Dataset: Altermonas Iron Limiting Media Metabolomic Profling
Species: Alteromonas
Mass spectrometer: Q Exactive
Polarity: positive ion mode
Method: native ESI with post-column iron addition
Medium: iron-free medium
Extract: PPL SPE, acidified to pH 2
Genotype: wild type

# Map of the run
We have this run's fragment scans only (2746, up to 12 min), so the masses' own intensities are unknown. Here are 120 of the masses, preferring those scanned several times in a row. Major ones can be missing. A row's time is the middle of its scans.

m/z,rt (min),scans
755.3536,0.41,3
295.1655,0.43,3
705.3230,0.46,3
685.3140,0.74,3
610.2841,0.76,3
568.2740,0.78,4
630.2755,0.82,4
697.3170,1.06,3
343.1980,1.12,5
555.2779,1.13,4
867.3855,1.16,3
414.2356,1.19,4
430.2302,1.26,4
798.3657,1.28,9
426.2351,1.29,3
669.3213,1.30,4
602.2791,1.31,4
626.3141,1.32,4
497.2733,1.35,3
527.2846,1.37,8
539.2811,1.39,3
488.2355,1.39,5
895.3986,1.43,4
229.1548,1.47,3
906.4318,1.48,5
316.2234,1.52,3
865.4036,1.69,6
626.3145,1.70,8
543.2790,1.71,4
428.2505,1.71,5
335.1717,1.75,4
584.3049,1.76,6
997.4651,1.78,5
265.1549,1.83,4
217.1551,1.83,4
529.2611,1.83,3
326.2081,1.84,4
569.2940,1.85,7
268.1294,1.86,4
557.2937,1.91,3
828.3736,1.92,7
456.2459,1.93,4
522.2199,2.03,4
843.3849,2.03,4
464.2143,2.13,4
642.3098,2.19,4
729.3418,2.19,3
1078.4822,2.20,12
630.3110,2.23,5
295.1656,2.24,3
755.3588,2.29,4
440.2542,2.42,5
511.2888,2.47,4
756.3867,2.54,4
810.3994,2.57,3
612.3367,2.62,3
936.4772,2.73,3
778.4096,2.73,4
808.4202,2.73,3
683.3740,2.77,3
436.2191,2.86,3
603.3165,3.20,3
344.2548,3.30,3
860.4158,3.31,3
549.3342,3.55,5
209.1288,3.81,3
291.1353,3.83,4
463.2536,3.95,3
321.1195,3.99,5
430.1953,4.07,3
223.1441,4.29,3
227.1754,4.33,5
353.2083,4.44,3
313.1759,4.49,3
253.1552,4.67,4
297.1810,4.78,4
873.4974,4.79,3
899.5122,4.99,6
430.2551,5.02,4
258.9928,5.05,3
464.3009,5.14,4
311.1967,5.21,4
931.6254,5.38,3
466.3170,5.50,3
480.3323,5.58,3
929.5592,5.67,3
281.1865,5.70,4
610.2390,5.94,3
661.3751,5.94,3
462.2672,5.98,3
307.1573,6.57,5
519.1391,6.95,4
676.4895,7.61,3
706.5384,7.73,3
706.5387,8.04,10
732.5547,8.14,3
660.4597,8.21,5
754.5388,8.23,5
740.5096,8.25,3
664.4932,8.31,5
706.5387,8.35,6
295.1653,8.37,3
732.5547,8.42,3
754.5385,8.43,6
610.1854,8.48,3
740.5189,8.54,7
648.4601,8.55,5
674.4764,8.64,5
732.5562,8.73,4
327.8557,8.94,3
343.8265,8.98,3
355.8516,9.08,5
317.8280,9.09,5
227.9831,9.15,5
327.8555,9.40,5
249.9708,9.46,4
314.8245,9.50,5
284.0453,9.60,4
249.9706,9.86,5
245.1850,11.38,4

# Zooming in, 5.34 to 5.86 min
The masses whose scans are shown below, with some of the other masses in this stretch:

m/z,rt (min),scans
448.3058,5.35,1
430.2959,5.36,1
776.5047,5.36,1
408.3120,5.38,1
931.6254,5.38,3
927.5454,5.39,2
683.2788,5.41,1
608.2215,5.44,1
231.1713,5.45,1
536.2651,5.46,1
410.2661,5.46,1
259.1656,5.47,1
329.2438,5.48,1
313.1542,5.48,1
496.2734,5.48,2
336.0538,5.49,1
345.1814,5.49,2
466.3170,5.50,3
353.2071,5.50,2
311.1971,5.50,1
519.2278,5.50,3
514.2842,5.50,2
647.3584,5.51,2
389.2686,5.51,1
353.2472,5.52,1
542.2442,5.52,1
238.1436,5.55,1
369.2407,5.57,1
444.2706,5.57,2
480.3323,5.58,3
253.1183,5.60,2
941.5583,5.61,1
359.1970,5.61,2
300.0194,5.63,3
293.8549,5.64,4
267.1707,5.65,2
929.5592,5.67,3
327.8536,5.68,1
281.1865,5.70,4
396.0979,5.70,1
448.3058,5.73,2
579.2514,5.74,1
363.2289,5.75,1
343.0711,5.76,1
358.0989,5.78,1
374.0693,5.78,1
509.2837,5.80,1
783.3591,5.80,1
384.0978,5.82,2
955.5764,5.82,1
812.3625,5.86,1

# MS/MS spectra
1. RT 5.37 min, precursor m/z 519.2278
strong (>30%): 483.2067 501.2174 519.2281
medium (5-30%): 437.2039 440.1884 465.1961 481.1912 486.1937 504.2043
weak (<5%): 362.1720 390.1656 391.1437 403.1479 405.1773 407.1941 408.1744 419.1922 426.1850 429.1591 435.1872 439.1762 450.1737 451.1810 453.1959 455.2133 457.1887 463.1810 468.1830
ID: Precursor loses H2O to 501.2174, 2 H2O to 483.2067, 3 H2O to 465.1961. Ranked ion formulas (unconfirmed): C33H31N2O4+, score 0.79. Top candidate: [M+H]+ of C33H30N2O4. If C33H31N2O4+: fragment formulas: 501.2174 C33H29N2O3+, 483.2067 C33H27N2O2+, 465.1961 C33H25N2O+, 437.2039 C32H25N2+. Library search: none.

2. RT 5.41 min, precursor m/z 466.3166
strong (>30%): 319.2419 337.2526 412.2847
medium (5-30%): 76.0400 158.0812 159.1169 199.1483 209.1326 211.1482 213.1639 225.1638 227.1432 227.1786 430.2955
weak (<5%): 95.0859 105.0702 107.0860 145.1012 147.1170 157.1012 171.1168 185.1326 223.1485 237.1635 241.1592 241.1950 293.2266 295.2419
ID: Neutral formula C26H43NO6 ([M+H]+); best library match glycocholic acid, SMILES CC(CCC(=O)NCC(=O)O)C1CCC2C3C(O)CC4CC(O)CCC4(C)C3CC(O)C12C. Regioisomers cannot be ruled out by MS2.
Annotated peaks: 76.0400: C2H6NO2+; 95.0859: C7H11+; 105.0702: C8H9+; 107.0860: C8H11+; 145.1012: C11H13+; 147.1170: C11H15+; 157.1012: C12H13+; 158.0812: C7H12NO3+ (*C(C)CCC(=O)NCC(=O)O); 159.1169: C12H15+; 171.1168: C13H15+; 185.1326: C14H17+; 199.1483: C15H19+; 209.1326: C16H17+; 211.1482: C16H19+; 213.1639: C16H21+; 223.1485: C17H19+; 225.1638: C17H21+; 227.1432: C16H19O+; 227.1786: C17H23+; 237.1635: C18H21+; 241.1592: C17H21O+; 241.1950: C18H25+; 319.2419: C24H31+; 337.2526: C24H33O+; 412.2847: C26H38NO3+ (3 H2O lost); 430.2955: C26H40NO4+ (2 H2O lost)

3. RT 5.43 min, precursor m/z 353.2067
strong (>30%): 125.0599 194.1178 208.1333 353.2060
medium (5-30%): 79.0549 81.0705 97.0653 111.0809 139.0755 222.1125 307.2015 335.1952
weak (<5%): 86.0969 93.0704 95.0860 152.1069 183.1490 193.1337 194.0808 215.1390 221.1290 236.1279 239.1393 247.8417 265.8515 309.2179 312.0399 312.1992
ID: Composition C18H29N2O5+; not identified further.
Annotated peaks: 79.0549: C6H7+; 81.0705: C6H9+; 95.0860: C7H11+; 97.0653: C6H9O+; 111.0809: C7H11O+; 125.0599: C7H9O2+; 139.0755: C8H11O2+; 194.1178: C11H16NO2+ (C7H13NO3 lost); 208.1333: C12H18NO2+ (C6H11NO3 lost); 221.1290: C12H17N2O2+ (C6H12O3 lost); 222.1125: C12H16NO3+ (C6H13NO2 lost); 307.2015: C17H27N2O3+ (CH2O2 lost); 335.1952: C18H27N2O4+ (H2O lost); 353.2060: C18H29N2O5+ precursor

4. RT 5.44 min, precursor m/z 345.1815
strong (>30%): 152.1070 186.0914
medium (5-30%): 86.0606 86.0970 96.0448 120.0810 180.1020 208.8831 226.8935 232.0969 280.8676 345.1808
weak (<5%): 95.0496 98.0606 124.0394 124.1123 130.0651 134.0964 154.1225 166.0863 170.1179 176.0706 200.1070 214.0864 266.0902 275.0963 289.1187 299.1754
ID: C19H25N2O4+; most likely C19H24N2O4 as [M+H]+. No structure assigned.
Annotated peaks: 86.0606: C4H8NO+; 86.0970: C5H12N+; 96.0448: C5H6NO+; 98.0606: C5H8NO+; 120.0810: C8H10N+; 152.1070: C9H14NO+ (C10H11NO3 lost); 154.1225: C9H16NO+ (C10H9NO3 lost); 166.0863: C9H12NO2+ (C10H13NO2 lost); 176.0706: C10H10NO2+ (C9H15NO2 lost); 180.1020: C10H14NO2+ (C9H11NO2 lost); 186.0914: C12H12NO+ (C7H13NO3 lost); 232.0969: C13H14NO3+ (C6H11NO lost); 345.1808: C19H25N2O4+ precursor

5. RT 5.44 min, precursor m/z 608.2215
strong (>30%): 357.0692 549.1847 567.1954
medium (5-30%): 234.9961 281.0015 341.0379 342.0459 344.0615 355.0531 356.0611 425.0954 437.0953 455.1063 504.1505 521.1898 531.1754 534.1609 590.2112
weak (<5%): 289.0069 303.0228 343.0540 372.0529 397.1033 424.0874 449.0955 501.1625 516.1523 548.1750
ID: Ranked ion formulas (unconfirmed): C29H35N3NaO10+, score 0.10. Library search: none.

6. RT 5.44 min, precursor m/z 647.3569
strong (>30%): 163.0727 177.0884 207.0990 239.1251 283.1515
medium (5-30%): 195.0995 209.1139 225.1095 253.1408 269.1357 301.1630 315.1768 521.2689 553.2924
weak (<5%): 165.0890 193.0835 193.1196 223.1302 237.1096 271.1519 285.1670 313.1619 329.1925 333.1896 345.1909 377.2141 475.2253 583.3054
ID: Ion formula probably C24H47N12O9+.
Possible structures for C24H46N12O9 [M+H]+ (probability): COCN(COC)c1nc(NCOCNc2nc(N(COC)COC)nc(N(COC)COC)n2)nc(N(COC)COC)n1: 0.33; something else: 0.67
Annotated peaks: 163.0727: C6H7N6+; 177.0884: C7H9N6+; 195.0995: C7H11N6O+; 207.0990: C8H11N6O+; 521.2689: C19H37N8O9+ (C5H10N4 lost); 583.3054: C22H39N12O7+

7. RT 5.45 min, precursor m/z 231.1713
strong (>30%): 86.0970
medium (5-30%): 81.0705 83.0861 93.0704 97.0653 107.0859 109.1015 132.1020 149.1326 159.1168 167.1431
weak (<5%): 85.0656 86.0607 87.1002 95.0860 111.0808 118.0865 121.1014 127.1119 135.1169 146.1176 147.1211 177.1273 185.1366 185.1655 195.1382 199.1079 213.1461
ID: C11H23N2O3+; most likely C11H22N2O3 as [M+H]+. No structure assigned. This scan alone may not settle the call.
Annotated peaks: 81.0705: C6H9+ (C5H14N2O3 lost); 83.0861: C6H11+ (C5H12N2O3 lost); 86.0970: C5H12N+ (C6H11NO3 lost); 93.0704: C7H9+; 95.0860: C7H11+ (C4H12N2O3 lost); 97.0653: C6H9O+ (C5H14N2O2 lost); 107.0859: C8H11+; 109.1015: C8H13+ (C3H10N2O3 lost); 111.0808: C7H11O+ (C4H12N2O2 lost); 121.1014: C9H13+; 132.1020: C6H14NO2+ (C5H9NO lost); 185.1655: C10H21N2O+ (CH2O2 lost)

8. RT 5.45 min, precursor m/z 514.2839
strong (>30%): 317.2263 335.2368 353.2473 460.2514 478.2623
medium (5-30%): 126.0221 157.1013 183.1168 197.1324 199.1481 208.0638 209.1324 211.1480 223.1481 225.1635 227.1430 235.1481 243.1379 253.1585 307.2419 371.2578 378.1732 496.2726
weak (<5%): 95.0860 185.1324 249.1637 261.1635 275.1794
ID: Tentatively 7-oxo-taurodeoxycholate, CC(CCC(=O)NCCS(=O)(=O)O)C1CCC2C3C(=O)CC4CC(O)CCC4(C)C3CC(O)C12C (C26H43NO7S, [M+H]+). Class: Steroids and steroid derivatives.
Possible structures for C26H43NO7S [M+H]+ (probability): 7-oxo-taurodeoxycholate, CC(CCC(=O)NCCS(=O)(=O)O)C1CCC2C3C(=O)CC4CC(O)CCC4(C)C3CC(O)C12C: 0.54; something else: 0.46
Annotated peaks: 95.0860: C7H11+; 126.0221: C2H8NO3S+; 157.1013: C12H13+; 183.1168: C14H15+; 185.1324: C14H17+; 197.1324: C15H17+; 199.1481: C15H19+; 208.0638: C7H14NO4S+; 209.1324: C16H17+; 211.1480: C16H19+; 223.1481: C17H19+; 225.1635: C17H21+; 227.1430: C16H19O+; 235.1481: C18H19+; 243.1379: C16H19O2+; 249.1637: C19H21+; 253.1585: C18H21O+; 261.1635: C20H21+; 307.2419: C23H31+; 317.2263: C24H29+; 335.2368: C24H31O+; 353.2473: C24H33O2+; 371.2578: C24H35O3+; 460.2514: C26H38NO4S+ (3 H2O lost); 478.2623: C26H40NO5S+ (2 H2O lost); 496.2726: C26H42NO6S+ (H2O lost)

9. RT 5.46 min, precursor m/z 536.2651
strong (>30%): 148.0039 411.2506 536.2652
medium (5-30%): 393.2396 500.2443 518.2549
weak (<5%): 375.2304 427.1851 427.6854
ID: Elutes with scan 8, and together they fit one molecule, C26H43NO7S, as [M+H]+ there and [M+Na]+ here. Going by this scan only: [M+Na]+ of C26H43NO7S; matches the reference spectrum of CC(CCC(=O)NCCS(=O)(=O)O)C1CCC2C3C(O)CC4CC(=O)CCC4(C)C3CC(O)C12C.
Annotated peaks: 411.2506: C24H36NaO4+ (C2H7NO3S lost); 536.2652: C26H43NNaO7S+ precursor

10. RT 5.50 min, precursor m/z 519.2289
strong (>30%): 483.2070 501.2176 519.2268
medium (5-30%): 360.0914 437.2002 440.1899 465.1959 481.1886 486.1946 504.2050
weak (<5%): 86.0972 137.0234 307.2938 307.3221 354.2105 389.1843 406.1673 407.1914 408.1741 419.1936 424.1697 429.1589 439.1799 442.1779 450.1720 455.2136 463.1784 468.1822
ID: Precursor loses H2O to 501.2176, 2 H2O to 483.2070, 3 H2O to 465.1959. Ranked ion formulas (unconfirmed): C33H31N2O4+, score 0.68. Top candidate: [M+H]+ of C33H30N2O4. If C33H31N2O4+: fragments: 501.2176 C33H29N2O3+, 483.2070 C33H27N2O2+, 465.1959 C33H25N2O+, 437.2002 C32H25N2+, 408.1741 C31H22N+. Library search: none.

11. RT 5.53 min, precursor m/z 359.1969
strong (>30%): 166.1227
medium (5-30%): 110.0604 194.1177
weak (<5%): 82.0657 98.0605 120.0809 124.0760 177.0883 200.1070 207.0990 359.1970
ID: Ranked ion formulas (unconfirmed): C20H27N2O4+, score 0.89. Top candidate: [M+H]+ of C20H26N2O4. If C20H27N2O4+: fragment formulas: 194.1177 C11H16NO2+, 166.1227 C10H16NO+, 110.0604 C6H8NO+. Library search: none.

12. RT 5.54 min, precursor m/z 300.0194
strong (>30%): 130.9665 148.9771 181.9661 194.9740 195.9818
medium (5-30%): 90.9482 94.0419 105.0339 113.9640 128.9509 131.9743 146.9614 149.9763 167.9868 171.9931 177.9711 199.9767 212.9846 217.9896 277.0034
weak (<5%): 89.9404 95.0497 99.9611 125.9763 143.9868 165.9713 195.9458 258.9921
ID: Likely inorganic or metal-containing ion.

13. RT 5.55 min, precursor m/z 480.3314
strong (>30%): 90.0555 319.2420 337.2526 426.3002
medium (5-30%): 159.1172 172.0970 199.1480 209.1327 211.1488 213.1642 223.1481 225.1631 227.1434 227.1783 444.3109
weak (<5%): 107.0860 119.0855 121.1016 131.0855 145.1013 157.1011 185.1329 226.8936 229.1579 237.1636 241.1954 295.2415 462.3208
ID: [M+H]+ of Ala-CA (C27H45NO6); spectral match. CC(NC(=O)CCC(C)C1CCC2C3C(O)CC4CC(O)CCC4(C)C3CC(O)C12C)C(=O)O.
Annotated peaks: 90.0555: C3H8NO2+; 107.0860: C8H11+; 119.0855: C9H11+; 121.1016: C9H13+; 131.0855: C10H11+; 145.1013: C11H13+; 157.1011: C12H13+; 159.1172: C12H15+; 172.0970: C8H14NO3+ (*C(C)CCC(=O)NC(C)C(=O)O); 185.1329: C14H17+; 199.1480: C15H19+; 209.1327: C16H17+; 211.1488: C16H19+; 213.1642: C16H21+; 223.1481: C17H19+; 225.1631: C17H21+; 227.1434: C16H19O+; 229.1579: C16H21O+; 237.1636: C18H21+; 241.1954: C18H25+; 319.2420: C24H31+; 337.2526: C24H33O+; 426.3002: C27H40NO3+ (3 H2O lost); 444.3109: C27H42NO4+ (2 H2O lost); 462.3208: C27H44NO5+ (H2O lost)

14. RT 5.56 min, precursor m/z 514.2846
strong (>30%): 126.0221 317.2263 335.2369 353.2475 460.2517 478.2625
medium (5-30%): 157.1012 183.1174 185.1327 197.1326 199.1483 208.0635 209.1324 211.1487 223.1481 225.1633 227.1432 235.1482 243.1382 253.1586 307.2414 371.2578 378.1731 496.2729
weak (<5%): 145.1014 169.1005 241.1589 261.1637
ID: Appears at about the same time as scan 9, and the two masses fit one molecule, C26H43NO7S, as [M+Na]+ there and [M+H]+ here. Without that clue: Tentatively 7-oxo-taurodeoxycholate, CC(CCC(=O)NCCS(=O)(=O)O)C1CCC2C3C(=O)CC4CC(O)CCC4(C)C3CC(O)C12C (C26H43NO7S, [M+H]+).
Possible structures for C26H43NO7S [M+H]+ (probability): 7-oxo-taurodeoxycholate, CC(CCC(=O)NCCS(=O)(=O)O)C1CCC2C3C(=O)CC4CC(O)CCC4(C)C3CC(O)C12C: 0.53; something else: 0.47
Annotated peaks: 126.0221: C2H8NO3S+; 145.1014: C11H13+; 157.1012: C12H13+; 169.1005: C13H13+; 183.1174: C14H15+; 185.1327: C14H17+; 197.1326: C15H17+; 199.1483: C15H19+; 208.0635: C7H14NO4S+; 209.1324: C16H17+; 211.1487: C16H19+; 223.1481: C17H19+; 225.1633: C17H21+; 227.1432: C16H19O+; 235.1482: C18H19+; 241.1589: C17H21O+; 243.1382: C16H19O2+; 253.1586: C18H21O+; 261.1637: C20H21+; 307.2414: C23H31+; 317.2263: C24H29+; 335.2369: C24H31O+; 353.2475: C24H33O2+; 371.2578: C24H35O3+; 460.2517: C26H38NO4S+ (3 H2O lost); 478.2625: C26H40NO5S+ (2 H2O lost); 496.2729: C26H42NO6S+ (H2O lost)

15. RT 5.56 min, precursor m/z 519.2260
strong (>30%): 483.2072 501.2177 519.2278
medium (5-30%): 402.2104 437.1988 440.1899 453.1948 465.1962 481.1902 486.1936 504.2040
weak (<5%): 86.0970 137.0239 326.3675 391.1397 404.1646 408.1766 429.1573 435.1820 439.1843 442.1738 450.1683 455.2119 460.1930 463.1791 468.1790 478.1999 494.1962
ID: Precursor loses 3 H2O to 465.1962. Ranked ion formulas (unconfirmed): C33H31N2O4+, score 0.31; C31H32N2NaO4+, score 0.30; C19H36N4NaO11+, score 0.09. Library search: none.

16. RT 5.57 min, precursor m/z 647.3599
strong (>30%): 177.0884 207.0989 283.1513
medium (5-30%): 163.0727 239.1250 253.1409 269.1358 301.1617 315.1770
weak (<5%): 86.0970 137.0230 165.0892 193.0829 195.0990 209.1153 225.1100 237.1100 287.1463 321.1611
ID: Ion formula probably C24H47N12O9+.
Possible structures for C24H46N12O9 [M+H]+ (probability): COCN(COC)c1nc(NCOCNc2nc(N(COC)COC)nc(N(COC)COC)n2)nc(N(COC)COC)n1: 0.33; something else: 0.67
Annotated peaks: 163.0727: C6H7N6+; 177.0884: C7H9N6+; 207.0989: C8H11N6O+

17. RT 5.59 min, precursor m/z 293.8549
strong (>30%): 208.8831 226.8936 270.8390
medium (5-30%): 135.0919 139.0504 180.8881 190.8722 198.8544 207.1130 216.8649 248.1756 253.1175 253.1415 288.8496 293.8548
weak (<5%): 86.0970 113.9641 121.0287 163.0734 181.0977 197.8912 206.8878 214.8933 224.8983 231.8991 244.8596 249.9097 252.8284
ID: Likely inorganic or metal-containing ion.

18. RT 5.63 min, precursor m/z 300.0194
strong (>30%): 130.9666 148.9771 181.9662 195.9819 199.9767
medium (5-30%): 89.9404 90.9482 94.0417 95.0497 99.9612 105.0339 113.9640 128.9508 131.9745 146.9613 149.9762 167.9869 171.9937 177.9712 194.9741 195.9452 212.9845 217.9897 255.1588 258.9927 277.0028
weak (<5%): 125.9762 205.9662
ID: Likely inorganic or metal-containing ion.

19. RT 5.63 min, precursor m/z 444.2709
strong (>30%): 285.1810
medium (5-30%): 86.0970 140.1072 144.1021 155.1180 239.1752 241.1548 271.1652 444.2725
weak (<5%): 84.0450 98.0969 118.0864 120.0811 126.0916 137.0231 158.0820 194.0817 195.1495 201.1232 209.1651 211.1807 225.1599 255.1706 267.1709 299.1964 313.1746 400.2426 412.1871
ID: C21H38N3O7+; most likely C21H37N3O7 as [M+H]+. No structure assigned.
Annotated peaks: 86.0970: C5H12N+; 140.1072: C8H14NO+; 144.1021: C7H14NO2+; 155.1180: C8H15N2O+; 158.0820: C7H12NO3+; 239.1752: C13H23N2O2+; 241.1548: C12H21N2O3+; 255.1706: C13H23N2O3+ (C8H15NO4 lost); 271.1652: C13H23N2O4+ (C8H15NO3 lost); 285.1810: C14H25N2O4+ (C7H13NO3 lost); 299.1964: C15H27N2O4+ (C6H11NO3 lost); 313.1746: C15H25N2O5+ (C6H13NO2 lost); 444.2725: C21H38N3O7+ precursor

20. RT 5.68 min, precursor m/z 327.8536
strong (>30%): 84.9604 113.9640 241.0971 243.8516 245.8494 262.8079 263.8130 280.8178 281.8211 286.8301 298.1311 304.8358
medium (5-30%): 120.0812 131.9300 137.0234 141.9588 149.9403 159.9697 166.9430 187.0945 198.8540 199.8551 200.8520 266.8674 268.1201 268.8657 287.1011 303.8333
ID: Likely inorganic or metal-containing ion.

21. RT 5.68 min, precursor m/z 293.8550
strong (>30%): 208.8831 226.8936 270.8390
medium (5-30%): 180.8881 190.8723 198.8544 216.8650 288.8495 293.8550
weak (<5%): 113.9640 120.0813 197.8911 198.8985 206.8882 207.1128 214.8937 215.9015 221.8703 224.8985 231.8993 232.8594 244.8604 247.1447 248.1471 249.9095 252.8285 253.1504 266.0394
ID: Likely inorganic or metal-containing ion.

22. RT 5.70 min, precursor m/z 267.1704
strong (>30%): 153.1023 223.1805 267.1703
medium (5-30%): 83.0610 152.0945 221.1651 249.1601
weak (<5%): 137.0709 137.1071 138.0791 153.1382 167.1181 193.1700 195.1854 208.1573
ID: C14H23N2O3+; most likely C14H22N2O3 as [M+H]+. No structure assigned.
Annotated peaks: 83.0610: C4H7N2+ (C10H16O3 lost); 152.0945: C8H12N2O+•; 153.1023: C8H13N2O+ (C6H10O2 lost); 153.1382: C9H17N2+ (C5H6O3 lost); 193.1700: C12H21N2+ (C2H2O3 lost); 221.1651: C13H21N2O+ (CH2O2 lost); 223.1805: C13H23N2O+ (CO2 lost); 249.1601: C14H21N2O2+ (H2O lost); 267.1703: C14H23N2O3+ precursor

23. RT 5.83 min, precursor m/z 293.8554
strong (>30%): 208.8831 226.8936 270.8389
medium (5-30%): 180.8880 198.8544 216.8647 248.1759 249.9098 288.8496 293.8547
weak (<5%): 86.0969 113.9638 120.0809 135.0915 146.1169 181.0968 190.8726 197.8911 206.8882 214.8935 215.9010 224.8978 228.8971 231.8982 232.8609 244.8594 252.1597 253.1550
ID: Likely inorganic or metal-containing ion.

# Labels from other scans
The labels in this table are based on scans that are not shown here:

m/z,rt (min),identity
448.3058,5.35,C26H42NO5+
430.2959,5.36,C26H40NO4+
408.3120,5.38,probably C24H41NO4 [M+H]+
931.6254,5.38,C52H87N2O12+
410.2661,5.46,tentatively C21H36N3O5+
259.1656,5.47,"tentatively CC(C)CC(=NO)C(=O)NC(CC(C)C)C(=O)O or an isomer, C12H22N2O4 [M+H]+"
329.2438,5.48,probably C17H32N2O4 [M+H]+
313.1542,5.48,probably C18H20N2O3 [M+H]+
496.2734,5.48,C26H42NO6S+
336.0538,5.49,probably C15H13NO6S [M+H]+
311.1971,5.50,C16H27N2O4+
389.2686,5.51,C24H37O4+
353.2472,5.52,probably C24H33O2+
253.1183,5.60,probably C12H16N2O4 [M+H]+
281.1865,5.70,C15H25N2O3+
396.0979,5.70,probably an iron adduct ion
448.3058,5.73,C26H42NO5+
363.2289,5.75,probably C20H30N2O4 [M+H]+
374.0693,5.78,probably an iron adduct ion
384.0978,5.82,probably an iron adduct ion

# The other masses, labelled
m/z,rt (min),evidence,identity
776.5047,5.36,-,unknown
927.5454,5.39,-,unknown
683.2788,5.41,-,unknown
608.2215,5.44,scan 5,unknown
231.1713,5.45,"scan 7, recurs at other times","probably C11H22N2O3 [M+H]+ (perhaps background, or a peak's tail)"
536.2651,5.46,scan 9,"putatively CC(CCC(=O)NCCS(=O)(=O)O)C1CCC2C3C(O)CC4CC(=O)CCC4(C)C3CC(O)C12C, C26H43NO7S [M+Na]+"
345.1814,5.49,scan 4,probably C19H24N2O4 [M+H]+
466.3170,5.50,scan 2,"putatively glycocholic acid, C26H43NO6 [M+H]+"
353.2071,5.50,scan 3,C18H29N2O5+
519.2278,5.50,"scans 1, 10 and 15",unknown
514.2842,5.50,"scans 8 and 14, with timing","tentatively 7-oxo-taurodeoxycholate, C26H43NO7S [M+H]+, though it may just be [M+H]+ of the molecule that gives 536.2651 (C26H43NO7S)"
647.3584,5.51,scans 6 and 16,tentatively C24H47N12O9+
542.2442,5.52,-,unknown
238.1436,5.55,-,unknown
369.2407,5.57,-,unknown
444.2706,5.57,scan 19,probably C21H37N3O7 [M+H]+
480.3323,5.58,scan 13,"putatively Ala-CA, C27H45NO6 [M+H]+"
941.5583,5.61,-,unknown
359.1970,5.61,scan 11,unknown
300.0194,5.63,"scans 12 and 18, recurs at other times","probably an inorganic or metal-containing ion (perhaps background, or a peak's tail)"
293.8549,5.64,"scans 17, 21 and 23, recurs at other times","probably an inorganic or metal-containing ion (perhaps background, or a peak's tail)"
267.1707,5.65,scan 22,probably C14H22N2O3 [M+H]+
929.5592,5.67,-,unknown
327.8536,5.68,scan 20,probably an inorganic or metal-containing ion
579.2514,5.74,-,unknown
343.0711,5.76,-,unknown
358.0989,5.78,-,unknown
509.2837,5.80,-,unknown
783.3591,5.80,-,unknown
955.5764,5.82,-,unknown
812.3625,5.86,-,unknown